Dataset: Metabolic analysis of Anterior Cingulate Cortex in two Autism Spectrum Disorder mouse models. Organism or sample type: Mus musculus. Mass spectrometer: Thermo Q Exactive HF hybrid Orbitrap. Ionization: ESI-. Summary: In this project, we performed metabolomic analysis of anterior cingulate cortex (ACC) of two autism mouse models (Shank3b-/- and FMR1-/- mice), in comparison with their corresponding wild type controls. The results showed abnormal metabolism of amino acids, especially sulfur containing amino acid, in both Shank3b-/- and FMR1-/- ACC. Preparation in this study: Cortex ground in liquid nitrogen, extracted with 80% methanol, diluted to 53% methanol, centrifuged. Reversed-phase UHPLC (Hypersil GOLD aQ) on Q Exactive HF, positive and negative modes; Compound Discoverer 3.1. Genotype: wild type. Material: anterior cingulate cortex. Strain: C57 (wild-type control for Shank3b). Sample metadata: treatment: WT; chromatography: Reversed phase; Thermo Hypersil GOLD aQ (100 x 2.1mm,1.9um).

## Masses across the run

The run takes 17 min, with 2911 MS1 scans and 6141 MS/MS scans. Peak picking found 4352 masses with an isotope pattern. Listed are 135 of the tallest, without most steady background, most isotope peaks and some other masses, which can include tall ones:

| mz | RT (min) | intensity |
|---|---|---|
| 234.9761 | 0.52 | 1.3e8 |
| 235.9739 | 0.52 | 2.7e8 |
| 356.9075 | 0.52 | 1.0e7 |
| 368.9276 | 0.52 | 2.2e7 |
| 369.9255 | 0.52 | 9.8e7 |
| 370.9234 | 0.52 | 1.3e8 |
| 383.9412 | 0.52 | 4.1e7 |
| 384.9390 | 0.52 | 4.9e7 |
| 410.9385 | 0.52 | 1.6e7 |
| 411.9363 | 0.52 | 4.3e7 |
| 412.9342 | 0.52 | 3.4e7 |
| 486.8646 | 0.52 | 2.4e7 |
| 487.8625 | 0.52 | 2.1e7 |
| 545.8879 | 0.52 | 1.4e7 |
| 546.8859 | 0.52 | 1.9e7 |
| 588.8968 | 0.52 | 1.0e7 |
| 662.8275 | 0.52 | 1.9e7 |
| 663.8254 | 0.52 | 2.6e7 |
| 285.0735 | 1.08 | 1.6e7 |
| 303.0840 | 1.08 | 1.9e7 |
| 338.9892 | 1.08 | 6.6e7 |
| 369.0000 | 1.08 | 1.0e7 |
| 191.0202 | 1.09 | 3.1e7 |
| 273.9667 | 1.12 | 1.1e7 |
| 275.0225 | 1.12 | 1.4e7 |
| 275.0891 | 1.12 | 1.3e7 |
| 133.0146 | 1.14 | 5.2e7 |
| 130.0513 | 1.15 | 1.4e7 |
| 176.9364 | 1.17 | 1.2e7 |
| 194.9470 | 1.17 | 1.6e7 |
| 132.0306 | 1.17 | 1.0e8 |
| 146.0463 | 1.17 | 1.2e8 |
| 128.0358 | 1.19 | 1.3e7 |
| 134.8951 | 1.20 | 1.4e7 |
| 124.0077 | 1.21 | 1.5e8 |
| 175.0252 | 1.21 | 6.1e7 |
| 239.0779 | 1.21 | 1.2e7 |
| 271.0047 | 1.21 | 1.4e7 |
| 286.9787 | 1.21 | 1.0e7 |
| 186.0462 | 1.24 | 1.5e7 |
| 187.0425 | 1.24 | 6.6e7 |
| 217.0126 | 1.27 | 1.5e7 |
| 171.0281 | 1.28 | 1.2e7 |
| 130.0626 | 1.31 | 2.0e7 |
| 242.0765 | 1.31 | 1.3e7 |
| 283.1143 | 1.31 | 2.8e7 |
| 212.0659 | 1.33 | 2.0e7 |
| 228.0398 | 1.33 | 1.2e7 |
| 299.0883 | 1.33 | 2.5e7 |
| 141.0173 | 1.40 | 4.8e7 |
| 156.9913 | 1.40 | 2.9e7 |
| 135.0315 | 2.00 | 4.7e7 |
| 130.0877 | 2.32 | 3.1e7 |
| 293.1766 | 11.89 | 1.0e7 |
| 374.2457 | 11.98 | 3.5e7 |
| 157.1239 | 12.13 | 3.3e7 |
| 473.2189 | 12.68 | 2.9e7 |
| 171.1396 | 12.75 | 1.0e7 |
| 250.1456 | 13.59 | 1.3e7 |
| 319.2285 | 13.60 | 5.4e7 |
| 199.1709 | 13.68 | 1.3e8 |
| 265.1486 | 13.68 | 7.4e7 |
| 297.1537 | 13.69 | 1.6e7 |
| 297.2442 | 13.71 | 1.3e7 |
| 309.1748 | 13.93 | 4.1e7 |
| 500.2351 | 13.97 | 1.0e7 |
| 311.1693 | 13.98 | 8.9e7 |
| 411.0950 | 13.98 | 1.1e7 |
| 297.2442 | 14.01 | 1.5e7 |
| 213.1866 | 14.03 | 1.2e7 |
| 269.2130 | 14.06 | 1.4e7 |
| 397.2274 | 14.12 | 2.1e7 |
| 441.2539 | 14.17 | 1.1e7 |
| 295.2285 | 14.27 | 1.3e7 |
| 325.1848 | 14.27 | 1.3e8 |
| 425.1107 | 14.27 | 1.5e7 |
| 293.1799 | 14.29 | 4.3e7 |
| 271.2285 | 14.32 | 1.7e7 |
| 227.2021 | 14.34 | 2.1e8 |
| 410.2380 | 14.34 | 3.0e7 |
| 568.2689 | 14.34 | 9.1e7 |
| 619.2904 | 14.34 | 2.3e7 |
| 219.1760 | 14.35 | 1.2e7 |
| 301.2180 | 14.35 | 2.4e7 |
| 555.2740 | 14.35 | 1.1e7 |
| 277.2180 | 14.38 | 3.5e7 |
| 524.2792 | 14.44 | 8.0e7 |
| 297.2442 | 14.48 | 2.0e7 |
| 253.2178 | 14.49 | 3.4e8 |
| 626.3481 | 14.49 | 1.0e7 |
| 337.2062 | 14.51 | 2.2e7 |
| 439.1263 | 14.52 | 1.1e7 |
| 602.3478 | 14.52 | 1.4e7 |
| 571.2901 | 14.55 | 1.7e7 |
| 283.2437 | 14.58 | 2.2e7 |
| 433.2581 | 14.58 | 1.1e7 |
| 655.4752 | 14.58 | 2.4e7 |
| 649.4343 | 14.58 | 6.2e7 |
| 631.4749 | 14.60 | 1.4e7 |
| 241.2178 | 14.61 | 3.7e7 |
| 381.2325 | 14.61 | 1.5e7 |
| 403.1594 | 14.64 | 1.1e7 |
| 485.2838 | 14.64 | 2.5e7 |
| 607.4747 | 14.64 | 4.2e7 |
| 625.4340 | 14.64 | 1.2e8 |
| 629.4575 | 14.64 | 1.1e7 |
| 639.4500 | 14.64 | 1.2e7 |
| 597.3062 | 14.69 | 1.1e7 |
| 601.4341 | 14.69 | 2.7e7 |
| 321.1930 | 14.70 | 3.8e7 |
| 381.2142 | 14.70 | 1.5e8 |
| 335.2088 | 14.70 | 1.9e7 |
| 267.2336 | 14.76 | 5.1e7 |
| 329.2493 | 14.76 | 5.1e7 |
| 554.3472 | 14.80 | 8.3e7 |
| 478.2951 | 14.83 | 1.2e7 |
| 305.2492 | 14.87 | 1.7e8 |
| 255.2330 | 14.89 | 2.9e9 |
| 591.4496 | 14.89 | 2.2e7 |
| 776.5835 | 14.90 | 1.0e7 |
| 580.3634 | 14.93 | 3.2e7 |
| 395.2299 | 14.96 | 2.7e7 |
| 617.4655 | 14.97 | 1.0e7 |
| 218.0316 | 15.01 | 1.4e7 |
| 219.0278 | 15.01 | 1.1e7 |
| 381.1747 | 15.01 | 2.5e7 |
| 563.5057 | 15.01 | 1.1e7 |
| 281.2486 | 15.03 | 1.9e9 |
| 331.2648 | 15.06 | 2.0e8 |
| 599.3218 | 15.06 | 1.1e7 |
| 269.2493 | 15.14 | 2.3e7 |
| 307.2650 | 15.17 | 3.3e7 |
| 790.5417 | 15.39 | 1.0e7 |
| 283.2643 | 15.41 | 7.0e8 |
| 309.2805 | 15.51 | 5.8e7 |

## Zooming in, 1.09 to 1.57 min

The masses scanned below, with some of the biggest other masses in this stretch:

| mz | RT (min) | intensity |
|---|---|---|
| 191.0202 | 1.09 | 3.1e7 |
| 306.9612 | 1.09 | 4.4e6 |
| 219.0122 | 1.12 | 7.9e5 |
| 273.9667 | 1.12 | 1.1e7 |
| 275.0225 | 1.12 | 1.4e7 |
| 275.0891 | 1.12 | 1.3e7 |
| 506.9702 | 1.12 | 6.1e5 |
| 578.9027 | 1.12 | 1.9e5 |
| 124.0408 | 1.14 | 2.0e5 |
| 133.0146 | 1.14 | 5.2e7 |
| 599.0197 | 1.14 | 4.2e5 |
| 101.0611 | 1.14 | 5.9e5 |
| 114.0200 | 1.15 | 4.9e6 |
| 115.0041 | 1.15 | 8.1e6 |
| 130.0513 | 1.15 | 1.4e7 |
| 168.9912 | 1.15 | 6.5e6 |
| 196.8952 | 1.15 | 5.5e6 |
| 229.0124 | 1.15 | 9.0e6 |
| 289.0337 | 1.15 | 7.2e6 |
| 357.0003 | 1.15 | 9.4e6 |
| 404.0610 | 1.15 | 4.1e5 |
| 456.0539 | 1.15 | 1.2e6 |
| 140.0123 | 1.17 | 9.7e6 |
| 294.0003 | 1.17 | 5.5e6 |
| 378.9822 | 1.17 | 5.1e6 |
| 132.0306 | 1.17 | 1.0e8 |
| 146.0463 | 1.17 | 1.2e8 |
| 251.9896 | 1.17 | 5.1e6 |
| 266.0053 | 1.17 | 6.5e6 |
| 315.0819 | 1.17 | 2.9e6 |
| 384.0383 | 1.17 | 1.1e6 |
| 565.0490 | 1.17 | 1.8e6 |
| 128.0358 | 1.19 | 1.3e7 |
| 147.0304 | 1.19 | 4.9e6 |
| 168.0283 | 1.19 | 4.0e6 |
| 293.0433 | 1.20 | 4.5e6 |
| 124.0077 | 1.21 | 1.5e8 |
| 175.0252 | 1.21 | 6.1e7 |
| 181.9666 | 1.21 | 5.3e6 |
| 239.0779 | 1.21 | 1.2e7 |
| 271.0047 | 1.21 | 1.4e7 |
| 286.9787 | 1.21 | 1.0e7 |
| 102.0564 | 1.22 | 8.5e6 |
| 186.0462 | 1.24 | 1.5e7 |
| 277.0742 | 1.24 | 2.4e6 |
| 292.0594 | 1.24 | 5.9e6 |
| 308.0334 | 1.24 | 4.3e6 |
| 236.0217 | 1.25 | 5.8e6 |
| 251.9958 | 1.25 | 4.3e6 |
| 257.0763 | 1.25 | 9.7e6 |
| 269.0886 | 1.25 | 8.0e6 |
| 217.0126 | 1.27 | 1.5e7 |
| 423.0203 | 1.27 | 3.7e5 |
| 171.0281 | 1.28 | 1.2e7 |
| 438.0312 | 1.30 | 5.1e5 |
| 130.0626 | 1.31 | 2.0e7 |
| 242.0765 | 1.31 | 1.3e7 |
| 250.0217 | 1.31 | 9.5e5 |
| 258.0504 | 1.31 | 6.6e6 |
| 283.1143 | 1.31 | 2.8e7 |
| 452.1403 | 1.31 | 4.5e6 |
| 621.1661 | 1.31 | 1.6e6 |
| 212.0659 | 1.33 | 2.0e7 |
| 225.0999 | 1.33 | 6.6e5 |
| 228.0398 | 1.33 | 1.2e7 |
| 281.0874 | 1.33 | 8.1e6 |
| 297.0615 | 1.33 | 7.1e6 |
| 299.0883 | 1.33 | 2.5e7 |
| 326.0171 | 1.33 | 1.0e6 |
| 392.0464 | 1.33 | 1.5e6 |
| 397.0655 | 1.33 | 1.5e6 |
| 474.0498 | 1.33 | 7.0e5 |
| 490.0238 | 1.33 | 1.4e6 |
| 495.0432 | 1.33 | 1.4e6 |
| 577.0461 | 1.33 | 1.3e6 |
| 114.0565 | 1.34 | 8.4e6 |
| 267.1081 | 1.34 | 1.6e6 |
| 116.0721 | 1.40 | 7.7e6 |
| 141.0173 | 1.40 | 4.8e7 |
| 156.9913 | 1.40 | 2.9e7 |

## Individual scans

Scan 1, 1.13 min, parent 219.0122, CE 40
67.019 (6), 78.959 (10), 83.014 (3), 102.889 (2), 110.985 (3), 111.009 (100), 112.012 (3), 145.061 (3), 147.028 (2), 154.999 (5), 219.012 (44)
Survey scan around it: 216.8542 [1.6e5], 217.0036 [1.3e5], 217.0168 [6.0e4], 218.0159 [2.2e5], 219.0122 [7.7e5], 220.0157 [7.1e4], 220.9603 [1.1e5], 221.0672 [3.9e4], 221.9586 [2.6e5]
Ranked ion formulas (unconfirmed): C11H7O3S- 0.41.

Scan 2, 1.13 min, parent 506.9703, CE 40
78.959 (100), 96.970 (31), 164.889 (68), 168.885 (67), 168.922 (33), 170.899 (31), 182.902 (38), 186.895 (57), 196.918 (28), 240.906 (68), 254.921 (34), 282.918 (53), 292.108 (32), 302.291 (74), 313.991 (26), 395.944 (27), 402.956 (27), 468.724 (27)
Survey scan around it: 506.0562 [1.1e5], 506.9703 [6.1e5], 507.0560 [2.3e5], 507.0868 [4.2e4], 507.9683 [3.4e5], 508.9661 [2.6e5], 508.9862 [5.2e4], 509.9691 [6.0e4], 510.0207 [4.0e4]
Likely inorganic or metal-containing ion. Confidence 0.65.

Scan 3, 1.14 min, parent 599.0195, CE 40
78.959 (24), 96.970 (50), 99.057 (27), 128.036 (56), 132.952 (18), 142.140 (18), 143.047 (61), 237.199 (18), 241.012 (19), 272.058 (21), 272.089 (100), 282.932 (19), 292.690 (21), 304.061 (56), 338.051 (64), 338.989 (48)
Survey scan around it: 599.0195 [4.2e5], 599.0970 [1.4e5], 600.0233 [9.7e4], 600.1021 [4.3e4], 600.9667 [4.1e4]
No confident match or formula.

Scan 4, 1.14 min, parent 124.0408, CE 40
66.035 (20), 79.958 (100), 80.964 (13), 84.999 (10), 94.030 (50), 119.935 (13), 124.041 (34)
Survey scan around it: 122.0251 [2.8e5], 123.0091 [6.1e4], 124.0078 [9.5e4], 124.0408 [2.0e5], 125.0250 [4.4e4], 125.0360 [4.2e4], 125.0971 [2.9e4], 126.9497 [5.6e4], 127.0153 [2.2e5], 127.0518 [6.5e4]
The ion is C6H6NO2-. This scan alone may not settle the call.

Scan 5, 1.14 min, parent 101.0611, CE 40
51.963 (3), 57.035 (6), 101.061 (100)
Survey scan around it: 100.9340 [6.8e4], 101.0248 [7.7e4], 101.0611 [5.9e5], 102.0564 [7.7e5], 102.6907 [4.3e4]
Ion C5H9O2-, likely [M-H]- of C5H10O2; structure open. This scan alone may not settle the call. Confidence 0.71.
Peak assignments:
57.035: C3H5O- (loss of C2H4O)
101.061: C5H9O2- (precursor)
Structure candidates for C5H10O2 [M-H]-, most likely first:
0.32 isovalerate, CC(C)CC(=O)O
0.09 2-methylbutanoate, CCC(C)C(=O)O
0.59 not listed

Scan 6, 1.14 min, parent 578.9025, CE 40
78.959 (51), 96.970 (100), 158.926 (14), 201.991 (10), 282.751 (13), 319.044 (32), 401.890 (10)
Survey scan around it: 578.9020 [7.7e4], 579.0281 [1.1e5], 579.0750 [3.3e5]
Best ion formula, uncertain: C13H23Cl6O8P2-. Confidence 0.71. The spectrum may be mixed.

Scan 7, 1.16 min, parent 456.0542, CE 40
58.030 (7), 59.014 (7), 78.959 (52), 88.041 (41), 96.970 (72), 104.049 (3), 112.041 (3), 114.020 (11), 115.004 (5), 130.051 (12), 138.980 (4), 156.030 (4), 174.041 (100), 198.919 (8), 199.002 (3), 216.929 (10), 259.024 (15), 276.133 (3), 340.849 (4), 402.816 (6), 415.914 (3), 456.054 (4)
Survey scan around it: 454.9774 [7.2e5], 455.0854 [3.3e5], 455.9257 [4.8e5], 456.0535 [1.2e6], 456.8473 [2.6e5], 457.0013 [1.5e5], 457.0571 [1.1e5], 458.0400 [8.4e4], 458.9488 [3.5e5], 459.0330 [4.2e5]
Best ion formula, uncertain: C12H20NNaO14P-. This ion alone may not settle the call. Confidence 0.81.
Peak assignments:
58.030: C2H4NO-
59.014: C2H3O2-
78.959: O3P-
88.041: C3H6NO2-
96.970: H2O4P-
114.020: C4H4NO3-
115.004: C4H3O4-
130.051: C5H8NO3-
138.980: C2H4O5P-
156.030: C6H6NO4-
174.041: C6H8NO5-
456.054: C12H20NNaO14P- (precursor)

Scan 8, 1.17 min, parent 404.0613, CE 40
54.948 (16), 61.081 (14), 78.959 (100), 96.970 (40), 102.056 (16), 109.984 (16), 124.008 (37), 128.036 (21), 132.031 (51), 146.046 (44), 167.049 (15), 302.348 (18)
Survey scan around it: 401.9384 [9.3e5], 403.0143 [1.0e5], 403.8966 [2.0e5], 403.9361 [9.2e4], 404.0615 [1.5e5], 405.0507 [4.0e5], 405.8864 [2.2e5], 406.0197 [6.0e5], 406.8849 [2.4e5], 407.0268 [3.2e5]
Unassigned. The spectrum may be mixed.

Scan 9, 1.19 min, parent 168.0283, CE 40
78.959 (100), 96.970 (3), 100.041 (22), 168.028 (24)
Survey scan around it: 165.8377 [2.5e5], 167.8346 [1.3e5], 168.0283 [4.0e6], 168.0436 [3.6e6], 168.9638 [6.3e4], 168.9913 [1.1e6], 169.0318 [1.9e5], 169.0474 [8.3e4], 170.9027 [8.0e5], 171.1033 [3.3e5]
The ion is C5H7NNaO4-. This ion alone may not settle the call. Much of the strong signal is not assigned to this ion.

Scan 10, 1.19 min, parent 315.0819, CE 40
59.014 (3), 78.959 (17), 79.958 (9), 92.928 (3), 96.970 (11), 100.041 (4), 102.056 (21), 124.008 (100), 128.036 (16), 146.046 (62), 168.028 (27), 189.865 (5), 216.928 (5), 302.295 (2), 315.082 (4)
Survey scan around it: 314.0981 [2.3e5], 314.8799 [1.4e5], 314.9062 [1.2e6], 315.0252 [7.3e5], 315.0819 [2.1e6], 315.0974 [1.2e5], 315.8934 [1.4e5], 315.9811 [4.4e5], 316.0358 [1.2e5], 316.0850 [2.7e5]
No confident match or formula. The spectrum may be mixed.

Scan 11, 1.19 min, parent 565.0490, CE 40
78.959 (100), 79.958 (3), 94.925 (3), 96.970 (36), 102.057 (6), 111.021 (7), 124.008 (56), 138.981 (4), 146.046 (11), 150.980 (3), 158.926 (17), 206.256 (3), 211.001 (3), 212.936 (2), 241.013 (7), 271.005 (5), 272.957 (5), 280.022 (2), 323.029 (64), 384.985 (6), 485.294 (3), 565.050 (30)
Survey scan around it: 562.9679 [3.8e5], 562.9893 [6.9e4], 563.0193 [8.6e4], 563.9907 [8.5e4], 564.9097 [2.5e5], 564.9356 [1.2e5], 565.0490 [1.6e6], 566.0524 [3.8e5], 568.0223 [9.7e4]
[M-H]- of C15H24N2O17P2; probably Uridine diphosphate glucose, O=c1nc(O)ccn1C1OC(COP(=O)(O)OP(=O)(O)OC2OC(CO)C(O)C(O)C2O)C(O)C1O or a near isomer. Confidence 0.85. Likely class: Pyrimidine nucleotides.
Peak assignments:
78.959: O3P-
96.970: H2O4P-
102.057: C4H8NO2-
111.021: C4H3N2O2-
146.046: C5H8NO4-
241.013: C6H10O8P-
323.029: C9H12N2O9P-
384.985: C9H11N2O11P2-
565.050: C15H23N2O17P2- (precursor)

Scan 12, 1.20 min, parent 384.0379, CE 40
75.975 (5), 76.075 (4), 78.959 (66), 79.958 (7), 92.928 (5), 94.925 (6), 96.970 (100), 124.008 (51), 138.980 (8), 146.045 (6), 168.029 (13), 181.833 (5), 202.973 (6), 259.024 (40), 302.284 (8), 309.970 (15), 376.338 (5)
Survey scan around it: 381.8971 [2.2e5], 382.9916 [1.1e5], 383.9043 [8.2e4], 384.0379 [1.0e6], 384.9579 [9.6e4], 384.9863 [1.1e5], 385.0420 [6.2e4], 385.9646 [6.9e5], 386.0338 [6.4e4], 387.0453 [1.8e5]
Ranked ion formulas (unconfirmed): C8H19NO12PS- 0.11.

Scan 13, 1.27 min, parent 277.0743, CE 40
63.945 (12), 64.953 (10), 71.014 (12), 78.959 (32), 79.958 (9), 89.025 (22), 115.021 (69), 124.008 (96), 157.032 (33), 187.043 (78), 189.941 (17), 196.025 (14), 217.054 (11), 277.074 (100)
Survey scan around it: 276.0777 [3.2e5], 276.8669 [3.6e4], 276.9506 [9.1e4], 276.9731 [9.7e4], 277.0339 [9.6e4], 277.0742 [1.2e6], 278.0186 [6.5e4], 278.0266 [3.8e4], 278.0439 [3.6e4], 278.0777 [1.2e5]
Mass differences fit C2H4O2 to 217.054, C6H10O5 to 115.021.

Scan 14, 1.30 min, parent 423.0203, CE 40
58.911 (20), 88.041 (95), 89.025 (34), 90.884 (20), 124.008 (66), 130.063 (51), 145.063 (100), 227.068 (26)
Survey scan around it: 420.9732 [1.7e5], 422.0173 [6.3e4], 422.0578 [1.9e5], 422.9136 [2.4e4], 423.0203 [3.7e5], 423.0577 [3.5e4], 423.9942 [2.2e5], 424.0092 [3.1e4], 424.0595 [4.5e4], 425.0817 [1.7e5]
Ranked ion formulas (unconfirmed): C11H12N4O12P- 0.28.

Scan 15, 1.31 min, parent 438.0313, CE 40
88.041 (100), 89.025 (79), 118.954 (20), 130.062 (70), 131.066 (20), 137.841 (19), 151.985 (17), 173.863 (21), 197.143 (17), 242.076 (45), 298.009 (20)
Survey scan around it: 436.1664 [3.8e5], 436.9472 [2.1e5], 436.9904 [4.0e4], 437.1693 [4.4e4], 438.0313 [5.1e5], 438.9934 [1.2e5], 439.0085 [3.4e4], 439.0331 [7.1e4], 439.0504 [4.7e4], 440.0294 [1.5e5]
No annotation.

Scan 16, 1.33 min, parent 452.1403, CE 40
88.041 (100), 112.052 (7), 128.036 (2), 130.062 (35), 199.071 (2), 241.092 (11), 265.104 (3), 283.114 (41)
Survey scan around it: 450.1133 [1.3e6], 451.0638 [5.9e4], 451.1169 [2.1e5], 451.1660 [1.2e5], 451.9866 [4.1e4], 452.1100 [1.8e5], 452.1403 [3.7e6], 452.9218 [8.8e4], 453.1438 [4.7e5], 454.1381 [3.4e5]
Unknown.

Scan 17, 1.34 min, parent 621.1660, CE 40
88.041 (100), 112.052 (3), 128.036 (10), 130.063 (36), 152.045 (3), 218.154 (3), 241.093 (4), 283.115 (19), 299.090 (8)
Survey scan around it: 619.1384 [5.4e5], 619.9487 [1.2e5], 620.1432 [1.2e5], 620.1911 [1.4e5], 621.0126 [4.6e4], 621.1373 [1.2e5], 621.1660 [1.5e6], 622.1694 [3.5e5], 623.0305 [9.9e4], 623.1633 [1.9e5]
No annotation.

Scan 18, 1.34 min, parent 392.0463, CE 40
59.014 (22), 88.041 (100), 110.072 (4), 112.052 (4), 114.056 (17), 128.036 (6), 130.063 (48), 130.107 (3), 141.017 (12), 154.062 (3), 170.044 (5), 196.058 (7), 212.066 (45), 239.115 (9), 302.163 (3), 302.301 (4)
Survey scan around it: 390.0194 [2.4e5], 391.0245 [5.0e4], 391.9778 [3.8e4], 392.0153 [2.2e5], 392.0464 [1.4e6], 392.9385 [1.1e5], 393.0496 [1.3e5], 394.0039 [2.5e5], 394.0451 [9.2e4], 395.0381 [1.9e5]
No confident match or formula.

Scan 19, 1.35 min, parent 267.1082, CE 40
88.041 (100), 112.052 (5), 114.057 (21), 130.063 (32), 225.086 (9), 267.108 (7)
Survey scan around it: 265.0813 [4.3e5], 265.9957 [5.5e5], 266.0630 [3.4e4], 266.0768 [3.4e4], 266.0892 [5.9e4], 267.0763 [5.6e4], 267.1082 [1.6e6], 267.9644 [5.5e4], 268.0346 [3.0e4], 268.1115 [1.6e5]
Not annotated.

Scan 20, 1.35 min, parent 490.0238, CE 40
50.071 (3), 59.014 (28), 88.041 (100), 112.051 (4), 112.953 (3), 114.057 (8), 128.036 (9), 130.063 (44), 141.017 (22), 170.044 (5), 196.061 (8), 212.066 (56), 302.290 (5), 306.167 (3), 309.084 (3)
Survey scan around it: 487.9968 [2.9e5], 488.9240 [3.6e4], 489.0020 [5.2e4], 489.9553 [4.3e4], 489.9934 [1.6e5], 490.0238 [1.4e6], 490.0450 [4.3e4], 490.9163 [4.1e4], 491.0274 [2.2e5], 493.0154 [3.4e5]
Unknown.

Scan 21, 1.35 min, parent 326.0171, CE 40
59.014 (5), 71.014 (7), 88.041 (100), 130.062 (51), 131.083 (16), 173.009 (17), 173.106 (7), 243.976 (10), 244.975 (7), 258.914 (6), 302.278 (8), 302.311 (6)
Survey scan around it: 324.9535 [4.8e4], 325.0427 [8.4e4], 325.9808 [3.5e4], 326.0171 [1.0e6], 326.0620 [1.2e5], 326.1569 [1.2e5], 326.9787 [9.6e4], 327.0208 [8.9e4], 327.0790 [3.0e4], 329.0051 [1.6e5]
Unassigned.

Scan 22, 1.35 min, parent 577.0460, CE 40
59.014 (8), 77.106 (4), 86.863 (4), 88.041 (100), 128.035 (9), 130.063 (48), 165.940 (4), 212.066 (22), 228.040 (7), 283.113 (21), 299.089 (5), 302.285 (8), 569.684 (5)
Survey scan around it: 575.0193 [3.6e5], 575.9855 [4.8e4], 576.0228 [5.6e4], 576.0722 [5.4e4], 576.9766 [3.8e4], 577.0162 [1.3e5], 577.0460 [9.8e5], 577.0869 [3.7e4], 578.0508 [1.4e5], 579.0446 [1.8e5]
Unassigned.

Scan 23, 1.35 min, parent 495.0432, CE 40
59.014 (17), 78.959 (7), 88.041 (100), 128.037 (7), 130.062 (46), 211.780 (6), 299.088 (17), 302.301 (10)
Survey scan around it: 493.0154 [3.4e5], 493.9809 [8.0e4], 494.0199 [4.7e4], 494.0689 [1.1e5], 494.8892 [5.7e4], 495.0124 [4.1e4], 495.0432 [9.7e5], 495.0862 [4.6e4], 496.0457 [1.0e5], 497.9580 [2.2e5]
Not annotated.

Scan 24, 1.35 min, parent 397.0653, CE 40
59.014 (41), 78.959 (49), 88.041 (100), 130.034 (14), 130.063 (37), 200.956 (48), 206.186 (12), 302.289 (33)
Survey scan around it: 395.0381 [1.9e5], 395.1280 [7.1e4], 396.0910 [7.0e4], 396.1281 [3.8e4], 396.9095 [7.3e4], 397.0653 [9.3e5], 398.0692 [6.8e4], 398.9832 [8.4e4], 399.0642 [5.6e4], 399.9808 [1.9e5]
No confident match or formula.

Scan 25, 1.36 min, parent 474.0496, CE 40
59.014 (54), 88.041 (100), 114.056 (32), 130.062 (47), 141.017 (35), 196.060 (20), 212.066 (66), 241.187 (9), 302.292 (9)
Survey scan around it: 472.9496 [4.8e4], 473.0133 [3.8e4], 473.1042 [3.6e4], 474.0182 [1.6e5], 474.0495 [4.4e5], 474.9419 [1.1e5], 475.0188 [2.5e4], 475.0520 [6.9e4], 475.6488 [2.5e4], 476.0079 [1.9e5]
No annotation.

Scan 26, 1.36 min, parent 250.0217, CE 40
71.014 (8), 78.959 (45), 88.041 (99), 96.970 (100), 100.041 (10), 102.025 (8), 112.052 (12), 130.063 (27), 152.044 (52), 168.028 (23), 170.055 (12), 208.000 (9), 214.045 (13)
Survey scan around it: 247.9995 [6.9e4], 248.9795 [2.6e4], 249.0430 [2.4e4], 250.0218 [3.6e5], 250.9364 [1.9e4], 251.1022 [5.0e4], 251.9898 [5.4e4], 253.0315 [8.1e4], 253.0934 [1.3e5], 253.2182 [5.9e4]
Mass differences fit HCl to 214.045, HPO3 to 170.055, H3PO4 to 152.044.

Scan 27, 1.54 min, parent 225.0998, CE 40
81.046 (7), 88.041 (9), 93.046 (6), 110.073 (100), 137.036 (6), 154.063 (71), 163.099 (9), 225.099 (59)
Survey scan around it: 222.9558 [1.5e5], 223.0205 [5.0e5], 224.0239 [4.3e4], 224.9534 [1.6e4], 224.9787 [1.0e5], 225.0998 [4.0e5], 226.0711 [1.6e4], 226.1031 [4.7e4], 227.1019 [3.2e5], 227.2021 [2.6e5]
Ion C9H13N4O3-, likely [M-H]- of C9H14N4O3; structure open. Confidence 0.95.
Peak assignments:
81.046: C4H5N2-
88.041: C3H6NO2-
93.046: C5H5N2-
110.073: C5H8N3-
137.036: C6H5N2O2- (loss of C3H8N2O)
154.063: C6H8N3O2- (loss of C3H5NO)
163.099: C8H11N4- (loss of CH2O3)
225.099: C9H13N4O3- (precursor)
Structure candidates for C9H14N4O3 [M-H]-, most likely first:
0.42 Alanylhistidine, CC(N)C(=O)NC(Cc1cnc[nH]1)C(=O)O
0.34 Carnosine, NCCC(=O)NC(Cc1cnc[nH]1)C(=O)O
0.24 not listed

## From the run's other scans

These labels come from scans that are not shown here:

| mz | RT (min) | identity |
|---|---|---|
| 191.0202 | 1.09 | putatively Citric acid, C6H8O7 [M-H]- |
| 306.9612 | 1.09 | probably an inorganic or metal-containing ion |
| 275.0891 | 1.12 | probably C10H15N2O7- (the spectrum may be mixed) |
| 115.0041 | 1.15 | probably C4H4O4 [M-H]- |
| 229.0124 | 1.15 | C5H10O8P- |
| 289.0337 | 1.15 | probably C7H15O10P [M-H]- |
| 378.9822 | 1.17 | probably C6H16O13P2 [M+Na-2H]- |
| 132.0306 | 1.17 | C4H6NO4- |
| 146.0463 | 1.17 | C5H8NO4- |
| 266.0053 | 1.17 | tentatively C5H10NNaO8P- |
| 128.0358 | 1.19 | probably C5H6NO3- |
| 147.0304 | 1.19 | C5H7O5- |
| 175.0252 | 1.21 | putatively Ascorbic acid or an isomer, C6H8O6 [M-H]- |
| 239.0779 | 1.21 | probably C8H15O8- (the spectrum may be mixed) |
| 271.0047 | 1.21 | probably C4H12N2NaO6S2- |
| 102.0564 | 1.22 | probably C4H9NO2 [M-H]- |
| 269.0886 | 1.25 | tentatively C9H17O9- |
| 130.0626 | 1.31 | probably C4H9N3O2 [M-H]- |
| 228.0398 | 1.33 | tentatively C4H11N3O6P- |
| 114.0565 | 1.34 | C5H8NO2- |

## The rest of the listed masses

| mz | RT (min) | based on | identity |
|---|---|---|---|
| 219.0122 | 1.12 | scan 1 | unknown |
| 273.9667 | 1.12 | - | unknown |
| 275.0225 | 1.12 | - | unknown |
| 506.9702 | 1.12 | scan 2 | probably an inorganic or metal-containing ion |
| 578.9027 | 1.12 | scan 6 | tentatively C13H23Cl6O8P2- (the spectrum may be mixed) |
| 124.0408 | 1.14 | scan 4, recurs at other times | probably C6H6NO2- (perhaps background, or a peak's tail) |
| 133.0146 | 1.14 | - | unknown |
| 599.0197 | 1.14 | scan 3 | unknown |
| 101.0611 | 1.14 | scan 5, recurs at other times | probably C5H10O2 [M-H]- (perhaps background, or a peak's tail) |
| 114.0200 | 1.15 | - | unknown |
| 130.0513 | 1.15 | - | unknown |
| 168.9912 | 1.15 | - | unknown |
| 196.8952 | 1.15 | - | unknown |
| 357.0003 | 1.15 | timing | probably [M-H]- of the molecule that gives 378.9822 (C6H16O13P2) |
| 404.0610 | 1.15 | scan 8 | unknown |
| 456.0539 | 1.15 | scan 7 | tentatively C12H20NNaO14P- |
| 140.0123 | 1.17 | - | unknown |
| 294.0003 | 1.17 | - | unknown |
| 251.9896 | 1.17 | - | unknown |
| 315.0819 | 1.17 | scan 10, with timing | probably [2M+Na-2H]- of the molecule that gives 146.0463 (C5H9NO4) |
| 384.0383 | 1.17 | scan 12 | unknown |
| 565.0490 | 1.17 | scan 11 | likely Uridine diphosphate glucose or an isomer, C15H24N2O17P2 [M-H]- |
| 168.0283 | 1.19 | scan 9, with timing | probably [M+Na-2H]- of the molecule that gives 146.0463 (C5H9NO4) |
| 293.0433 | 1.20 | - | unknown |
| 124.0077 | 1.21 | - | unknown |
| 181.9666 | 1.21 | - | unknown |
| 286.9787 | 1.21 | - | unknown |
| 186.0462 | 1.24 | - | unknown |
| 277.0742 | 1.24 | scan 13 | unknown |
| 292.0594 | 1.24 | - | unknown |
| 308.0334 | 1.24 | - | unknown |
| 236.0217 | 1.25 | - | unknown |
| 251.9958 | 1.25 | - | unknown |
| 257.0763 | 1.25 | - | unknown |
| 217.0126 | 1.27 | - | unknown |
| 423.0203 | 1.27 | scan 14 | unknown |
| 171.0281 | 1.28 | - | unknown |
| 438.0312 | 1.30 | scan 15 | unknown |
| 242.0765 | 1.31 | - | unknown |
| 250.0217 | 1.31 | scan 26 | unknown |
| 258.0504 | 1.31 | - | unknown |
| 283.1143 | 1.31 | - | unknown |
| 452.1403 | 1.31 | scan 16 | unknown |
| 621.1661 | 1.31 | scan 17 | unknown |
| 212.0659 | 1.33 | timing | probably [M-H+CH3COONa]- of the molecule that gives 130.0626 (C4H9N3O2) |
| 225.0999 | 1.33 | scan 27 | probably C9H14N4O3 [M-H]- |
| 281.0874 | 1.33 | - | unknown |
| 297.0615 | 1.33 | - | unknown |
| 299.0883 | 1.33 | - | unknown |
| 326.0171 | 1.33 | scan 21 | unknown |
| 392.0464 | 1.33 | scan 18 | unknown |
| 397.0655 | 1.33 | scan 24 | unknown |
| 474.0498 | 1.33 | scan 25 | unknown |
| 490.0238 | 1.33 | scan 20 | unknown |
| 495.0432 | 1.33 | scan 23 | unknown |
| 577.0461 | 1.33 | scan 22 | unknown |
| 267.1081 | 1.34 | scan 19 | unknown |
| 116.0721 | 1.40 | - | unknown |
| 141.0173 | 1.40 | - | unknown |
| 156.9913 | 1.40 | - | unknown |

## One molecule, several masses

- At 1.17 min, 2 masses probably come from one molecule, C6H16O13P2: 378.9822 [M+Na-2H]- and 357.0003 [M-H]-.
- At 1.17 min, 3 masses probably come from one molecule, C5H9NO4: 146.0463 [M-H]-, 168.0283 [M+Na-2H]- and 315.0819 [2M+Na-2H]-.
- At 1.31 min, 2 masses probably come from one molecule, C4H9N3O2: 130.0626 [M-H]- and 212.0659 [M-H+CH3COONa]-.